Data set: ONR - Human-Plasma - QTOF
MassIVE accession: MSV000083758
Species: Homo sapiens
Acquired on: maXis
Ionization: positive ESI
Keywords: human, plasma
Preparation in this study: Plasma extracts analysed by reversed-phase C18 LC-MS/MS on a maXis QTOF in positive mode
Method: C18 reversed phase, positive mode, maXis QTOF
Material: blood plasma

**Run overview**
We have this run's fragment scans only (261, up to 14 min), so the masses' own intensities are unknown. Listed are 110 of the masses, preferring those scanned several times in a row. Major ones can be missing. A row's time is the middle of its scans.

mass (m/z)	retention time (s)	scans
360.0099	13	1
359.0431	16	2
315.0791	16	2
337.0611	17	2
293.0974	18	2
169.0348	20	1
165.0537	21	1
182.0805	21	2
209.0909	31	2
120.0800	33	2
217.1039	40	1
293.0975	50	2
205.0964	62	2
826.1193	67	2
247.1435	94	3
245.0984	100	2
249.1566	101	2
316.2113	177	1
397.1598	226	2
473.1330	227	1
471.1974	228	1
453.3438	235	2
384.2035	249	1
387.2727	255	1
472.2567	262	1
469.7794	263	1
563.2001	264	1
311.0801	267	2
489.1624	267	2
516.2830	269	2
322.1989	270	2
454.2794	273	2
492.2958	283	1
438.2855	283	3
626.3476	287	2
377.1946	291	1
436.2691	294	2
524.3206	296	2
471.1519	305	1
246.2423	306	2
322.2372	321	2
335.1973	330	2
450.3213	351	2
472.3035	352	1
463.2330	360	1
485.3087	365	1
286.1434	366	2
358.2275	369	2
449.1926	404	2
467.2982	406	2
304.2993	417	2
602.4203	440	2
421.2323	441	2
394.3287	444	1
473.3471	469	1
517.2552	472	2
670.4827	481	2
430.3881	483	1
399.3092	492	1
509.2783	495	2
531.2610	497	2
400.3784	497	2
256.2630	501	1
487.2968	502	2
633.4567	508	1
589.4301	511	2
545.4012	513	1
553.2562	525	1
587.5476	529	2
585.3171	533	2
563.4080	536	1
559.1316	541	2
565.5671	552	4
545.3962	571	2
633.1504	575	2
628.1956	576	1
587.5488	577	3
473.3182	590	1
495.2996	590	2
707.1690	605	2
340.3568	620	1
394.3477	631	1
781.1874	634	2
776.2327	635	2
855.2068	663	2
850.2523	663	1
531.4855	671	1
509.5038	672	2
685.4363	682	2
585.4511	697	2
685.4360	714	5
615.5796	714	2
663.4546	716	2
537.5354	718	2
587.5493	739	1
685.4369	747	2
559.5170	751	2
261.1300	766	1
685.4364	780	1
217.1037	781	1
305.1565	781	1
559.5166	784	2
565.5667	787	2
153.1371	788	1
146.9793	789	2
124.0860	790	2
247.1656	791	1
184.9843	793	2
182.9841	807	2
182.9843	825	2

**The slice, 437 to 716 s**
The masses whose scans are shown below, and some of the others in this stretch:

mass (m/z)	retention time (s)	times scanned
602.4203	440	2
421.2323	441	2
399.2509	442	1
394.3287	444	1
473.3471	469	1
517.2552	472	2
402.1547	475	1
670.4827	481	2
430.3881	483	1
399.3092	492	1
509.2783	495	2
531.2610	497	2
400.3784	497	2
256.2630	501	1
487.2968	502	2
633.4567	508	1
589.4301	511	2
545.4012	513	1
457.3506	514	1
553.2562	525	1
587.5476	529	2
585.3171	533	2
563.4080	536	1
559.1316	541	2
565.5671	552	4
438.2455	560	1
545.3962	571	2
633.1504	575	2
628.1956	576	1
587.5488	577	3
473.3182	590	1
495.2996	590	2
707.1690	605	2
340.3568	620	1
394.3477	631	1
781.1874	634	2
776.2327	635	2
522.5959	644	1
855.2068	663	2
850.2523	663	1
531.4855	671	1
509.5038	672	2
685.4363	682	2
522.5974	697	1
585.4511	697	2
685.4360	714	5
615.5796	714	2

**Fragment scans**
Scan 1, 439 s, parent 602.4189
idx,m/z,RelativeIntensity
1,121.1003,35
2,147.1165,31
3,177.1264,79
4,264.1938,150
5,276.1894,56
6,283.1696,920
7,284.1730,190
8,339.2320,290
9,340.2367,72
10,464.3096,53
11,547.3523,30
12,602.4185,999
Ranked ion formulas (unconfirmed): C39H56NO4+, score 0.42.

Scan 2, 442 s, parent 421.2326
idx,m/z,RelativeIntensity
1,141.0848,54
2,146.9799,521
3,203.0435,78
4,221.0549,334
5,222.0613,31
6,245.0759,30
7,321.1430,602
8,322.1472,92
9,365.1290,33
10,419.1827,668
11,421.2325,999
Likely formula C18H39O7P ([M+Na]+, ion C18H39NaO7P+). Class: Organic phosphoric acids and derivatives.
Ranked candidates for C18H39O7P [M+Na]+: Tri(butoxyethyl)phosphate, CCCCOCCOP(=O)(OCCOCCCC)OCCOCCCC (16%) | none of these (84%)
Assigned peaks: m/z 421.2325 precursor | m/z 321.1430 C12H27NaO6P+ | m/z 245.0759 C7H18O7P+ | m/z 203.0435 C6H13NaO4P+ | m/z 146.9799 C2H5NaO4P+

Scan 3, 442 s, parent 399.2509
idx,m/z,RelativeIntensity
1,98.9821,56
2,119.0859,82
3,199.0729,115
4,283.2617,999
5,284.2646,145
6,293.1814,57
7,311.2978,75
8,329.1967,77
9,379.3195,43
Appears at about the same time as scan 2, and together they fit one molecule, C18H39O7P, as [M+Na]+ there and [M+H]+ here. The ion is then C18H40O7P+.

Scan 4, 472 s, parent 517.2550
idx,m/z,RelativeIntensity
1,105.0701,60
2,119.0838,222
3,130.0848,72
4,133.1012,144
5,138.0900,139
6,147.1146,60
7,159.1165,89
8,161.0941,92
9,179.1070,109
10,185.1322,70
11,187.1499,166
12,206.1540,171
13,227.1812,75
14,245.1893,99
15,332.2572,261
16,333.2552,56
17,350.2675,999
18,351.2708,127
Fragments with one fitting formula: 159.1165 C12H15+, 133.1012 C10H13+, 105.0701 C8H9+.

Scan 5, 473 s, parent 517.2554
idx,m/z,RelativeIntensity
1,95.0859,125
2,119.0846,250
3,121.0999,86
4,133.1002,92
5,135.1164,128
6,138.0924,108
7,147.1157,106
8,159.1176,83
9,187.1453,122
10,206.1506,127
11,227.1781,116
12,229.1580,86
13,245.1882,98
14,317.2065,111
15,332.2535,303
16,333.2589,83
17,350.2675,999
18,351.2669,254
Fragments with one fitting formula: 147.1157 C11H15+, 135.1164 C10H15+, 133.1002 C10H13+, 119.0846 C9H11+, 95.0859 C7H11+.

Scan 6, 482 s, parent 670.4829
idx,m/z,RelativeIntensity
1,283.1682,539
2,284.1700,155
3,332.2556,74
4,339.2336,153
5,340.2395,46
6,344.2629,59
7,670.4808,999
Ranked ion formulas (unconfirmed): C37H69NO7P+, score 0.17.

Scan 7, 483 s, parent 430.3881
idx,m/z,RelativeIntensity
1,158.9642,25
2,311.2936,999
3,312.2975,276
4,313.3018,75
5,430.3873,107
[M]+ of C25H52NO4; a weak lead is bis(2-hydroxyethyl)-methyl-(2-octadecanoyloxyethyl)azanium, CCCCCCCCCCCCCCCCCC(=O)OCC[N+](C)(CCO)CCO or something close to it.
Assigned peaks: m/z 430.3873 precursor | m/z 311.2936 C20H39O2+

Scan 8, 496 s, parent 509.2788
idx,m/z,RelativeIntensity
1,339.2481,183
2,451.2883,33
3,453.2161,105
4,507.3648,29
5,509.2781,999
The ion is C29H43NaO4P+. This ion alone may not settle the call.

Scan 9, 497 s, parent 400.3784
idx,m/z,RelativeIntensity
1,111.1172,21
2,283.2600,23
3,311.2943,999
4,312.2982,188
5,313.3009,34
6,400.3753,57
Ion formula probably C24H50NO3+.
Ranked candidates for C24H50NO3 [M]+: 2-hydroxyethyl-dimethyl-(2-octadecanoyloxyethyl)azanium, CCCCCCCCCCCCCCCCCC(=O)OCC[N+](C)(C)CCO (45%) | none of these (55%)
Assigned peaks: m/z 400.3753 precursor | m/z 311.2943 C20H39O2+ (C4H11NO lost)

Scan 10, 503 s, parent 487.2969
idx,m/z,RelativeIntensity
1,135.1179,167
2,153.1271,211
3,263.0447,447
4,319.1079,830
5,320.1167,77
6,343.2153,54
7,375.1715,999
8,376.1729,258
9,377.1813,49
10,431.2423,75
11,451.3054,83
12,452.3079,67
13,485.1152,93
[M+H]+ of C29H43O4P; best candidate, uncertain: CC(C)(C)c1cc2c(c(C(C)(C)C)c1)OP(=O)(O)Oc1c(cc(C(C)(C)C)cc1C(C)(C)C)C2.
Ranked candidates for C29H43O4P [M+H]+: CC(C)(C)c1cc2c(c(C(C)(C)C)c1)OP(=O)(O)Oc1c(cc(C(C)(C)C)cc1C(C)(C)C)C2 (56%) | none of these (44%)
Assigned peaks: m/z 375.1715 C21H28O4P+ | m/z 319.1079 C17H20O4P+ | m/z 263.0447 C13H12O4P+ | m/z 153.1271 C10H17O+

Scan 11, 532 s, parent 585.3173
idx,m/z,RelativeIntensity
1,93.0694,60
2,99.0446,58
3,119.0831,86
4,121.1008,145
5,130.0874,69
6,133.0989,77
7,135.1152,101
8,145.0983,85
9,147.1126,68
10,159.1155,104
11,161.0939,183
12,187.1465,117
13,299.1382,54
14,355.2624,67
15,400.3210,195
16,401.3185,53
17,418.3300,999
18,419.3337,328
Fragments with one fitting formula: 159.1155 C12H15+, 121.1008 C9H13+, 99.0446 C5H7O2+, 93.0694 C7H9+.

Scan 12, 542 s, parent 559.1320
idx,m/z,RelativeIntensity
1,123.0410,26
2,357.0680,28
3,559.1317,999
Likely siloxane background ion. This scan alone may not settle the call.

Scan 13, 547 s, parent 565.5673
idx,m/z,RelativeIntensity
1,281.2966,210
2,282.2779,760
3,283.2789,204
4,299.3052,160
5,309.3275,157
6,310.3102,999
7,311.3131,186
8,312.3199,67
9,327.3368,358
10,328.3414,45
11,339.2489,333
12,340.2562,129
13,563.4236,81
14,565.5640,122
Likely N-[2-(hexadecanoylamino)ethyl]octadecanamide, CCCCCCCCCCCCCCCCCC(=O)NCCNC(=O)CCCCCCCCCCCCCCC or a close isomer (C36H72N2O2, [M+H]+). Class: Fatty Acyls. This scan alone may not settle the call.
Assigned peaks: m/z 565.5640 precursor | m/z 327.3368 C20H43N2O+ | m/z 310.3102 C20H40NO+ | m/z 299.3052 C18H39N2O+ | m/z 282.2779 C18H36NO+

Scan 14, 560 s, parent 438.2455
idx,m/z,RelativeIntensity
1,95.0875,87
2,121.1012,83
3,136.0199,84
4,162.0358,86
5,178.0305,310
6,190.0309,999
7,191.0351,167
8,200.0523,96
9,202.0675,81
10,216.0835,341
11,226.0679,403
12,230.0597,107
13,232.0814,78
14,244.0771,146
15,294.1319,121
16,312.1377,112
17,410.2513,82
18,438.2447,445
Fragments with one fitting formula: 121.1012 C9H13+. Ranked ion formulas (unconfirmed): C21H37NNaO7+, score 0.12.

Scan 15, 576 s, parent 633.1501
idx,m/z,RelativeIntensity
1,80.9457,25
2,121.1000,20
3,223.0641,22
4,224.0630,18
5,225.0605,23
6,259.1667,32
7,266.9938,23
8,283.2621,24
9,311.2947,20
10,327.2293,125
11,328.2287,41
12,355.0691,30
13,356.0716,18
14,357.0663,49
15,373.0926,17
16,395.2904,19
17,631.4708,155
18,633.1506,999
Likely siloxane background ion. This scan alone may not settle the call.

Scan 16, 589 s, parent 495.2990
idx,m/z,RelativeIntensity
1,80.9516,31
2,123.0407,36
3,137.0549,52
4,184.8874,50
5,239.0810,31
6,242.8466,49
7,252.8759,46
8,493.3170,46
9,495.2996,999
Ion formula probably C33H39N2O2+. This scan alone may not settle the call.

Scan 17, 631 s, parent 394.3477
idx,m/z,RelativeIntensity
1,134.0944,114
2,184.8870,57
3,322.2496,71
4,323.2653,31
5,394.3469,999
[M+H]+ of C28H43N; best candidate, uncertain: DODPA, CC(C)(C)CC(C)(C)c1ccc(Nc2ccc(C(C)(C)CC(C)(C)C)cc2)cc1. Class: Benzene and substituted derivatives.
Ranked candidates for C28H43N [M+H]+: DODPA, CC(C)(C)CC(C)(C)c1ccc(Nc2ccc(C(C)(C)CC(C)(C)C)cc2)cc1 (56%) | CCCCCC(C)(C)c1ccc(Nc2ccc(C(C)(C)CCCCC)cc2)cc1 (5%) | none of these (39%)
Assigned peaks: m/z 394.3469 precursor | m/z 322.2496 C23H32N+ (C5H12 lost) | m/z 134.0944 C9H12N+

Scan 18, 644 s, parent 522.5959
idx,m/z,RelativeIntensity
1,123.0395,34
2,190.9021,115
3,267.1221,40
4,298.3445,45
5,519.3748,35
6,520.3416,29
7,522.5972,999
Ion formula probably C36H76N+.

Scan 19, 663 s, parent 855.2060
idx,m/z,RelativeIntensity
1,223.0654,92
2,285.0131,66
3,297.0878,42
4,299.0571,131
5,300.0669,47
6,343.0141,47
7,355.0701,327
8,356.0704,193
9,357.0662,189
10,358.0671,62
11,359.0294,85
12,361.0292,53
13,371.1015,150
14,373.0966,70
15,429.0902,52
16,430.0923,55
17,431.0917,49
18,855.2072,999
Likely siloxane background ion.

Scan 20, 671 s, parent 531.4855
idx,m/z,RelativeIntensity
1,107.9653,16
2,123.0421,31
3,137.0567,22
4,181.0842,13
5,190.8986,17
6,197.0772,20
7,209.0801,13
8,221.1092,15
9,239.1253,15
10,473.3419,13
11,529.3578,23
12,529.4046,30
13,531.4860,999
The ion is C32H64N2NaO2+. This ion alone may not settle the call.

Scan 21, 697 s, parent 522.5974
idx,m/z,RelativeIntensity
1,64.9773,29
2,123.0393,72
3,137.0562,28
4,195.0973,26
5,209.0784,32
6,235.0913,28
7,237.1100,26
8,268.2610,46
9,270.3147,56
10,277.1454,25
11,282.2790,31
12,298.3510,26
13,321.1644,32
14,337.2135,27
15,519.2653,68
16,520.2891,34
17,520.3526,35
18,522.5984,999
Ion formula probably C36H76N+.

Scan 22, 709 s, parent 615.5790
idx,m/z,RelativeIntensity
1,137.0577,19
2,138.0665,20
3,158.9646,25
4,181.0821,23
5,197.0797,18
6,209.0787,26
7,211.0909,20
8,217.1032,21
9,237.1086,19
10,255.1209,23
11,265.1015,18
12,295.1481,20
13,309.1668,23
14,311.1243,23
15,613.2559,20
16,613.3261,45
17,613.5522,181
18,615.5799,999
The ion is C38H76N2NaO2+. This ion alone may not settle the call.

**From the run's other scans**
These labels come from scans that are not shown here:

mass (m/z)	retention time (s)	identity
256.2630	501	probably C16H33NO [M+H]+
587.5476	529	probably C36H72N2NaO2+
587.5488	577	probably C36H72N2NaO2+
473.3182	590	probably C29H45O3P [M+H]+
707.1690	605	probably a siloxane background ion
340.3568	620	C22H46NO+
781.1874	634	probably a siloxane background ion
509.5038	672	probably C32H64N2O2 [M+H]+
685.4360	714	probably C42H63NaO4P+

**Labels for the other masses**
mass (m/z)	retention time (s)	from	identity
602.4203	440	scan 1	no label
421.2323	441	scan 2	probably C18H39O7P [M+Na]+
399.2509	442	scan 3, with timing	probably [M+H]+ of the molecule that gives 421.2323 (C18H39O7P)
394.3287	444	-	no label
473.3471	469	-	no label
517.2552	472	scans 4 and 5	no label
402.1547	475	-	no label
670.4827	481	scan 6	no label
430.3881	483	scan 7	tentatively bis(2-hydroxyethyl)-methyl-(2-octadecanoyloxyethyl)azanium or an isomer, C25H52NO4 [M]+, usually a lab contaminant
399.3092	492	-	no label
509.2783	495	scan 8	probably C29H43NaO4P+
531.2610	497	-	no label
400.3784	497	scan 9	tentatively C24H50NO3+
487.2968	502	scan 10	tentatively CC(C)(C)c1cc2c(c(C(C)(C)C)c1)OP(=O)(O)Oc1c(cc(C(C)(C)C)cc1C(C)(C)C)C2, C29H43O4P [M+H]+, usually a lab contaminant
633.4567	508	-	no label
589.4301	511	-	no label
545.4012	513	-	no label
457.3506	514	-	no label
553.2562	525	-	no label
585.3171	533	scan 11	no label
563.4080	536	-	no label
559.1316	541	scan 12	probably a siloxane background ion
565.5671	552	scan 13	likely N-[2-(hexadecanoylamino)ethyl]octadecanamide or an isomer, C36H72N2O2 [M+H]+, usually a lab contaminant
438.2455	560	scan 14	no label
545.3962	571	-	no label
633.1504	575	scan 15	probably a siloxane background ion
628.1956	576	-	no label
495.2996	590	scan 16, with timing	tentatively C33H39N2O2+, though it may just be [M+Na]+ of the molecule that gives 473.3182 (C29H45O3P)
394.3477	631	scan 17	tentatively DODPA, C28H43N [M+H]+, usually a lab contaminant
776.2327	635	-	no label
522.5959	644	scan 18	tentatively C36H76N+
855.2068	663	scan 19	probably a siloxane background ion
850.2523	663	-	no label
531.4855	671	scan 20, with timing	probably [M+Na]+ of the molecule that gives 509.5038 (C32H64N2O2)
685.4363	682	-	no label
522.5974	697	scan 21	tentatively C36H76N+
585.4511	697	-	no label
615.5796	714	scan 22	probably C38H76N2NaO2+

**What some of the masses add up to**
- At 441 s, 2 masses probably come from one molecule, C18H39O7P: 421.2323 [M+Na]+ and 399.2509 [M+H]+.
- At 672 s, 2 masses probably come from one molecule, C32H64N2O2: 509.5038 [M+H]+ and 531.4855 [M+Na]+.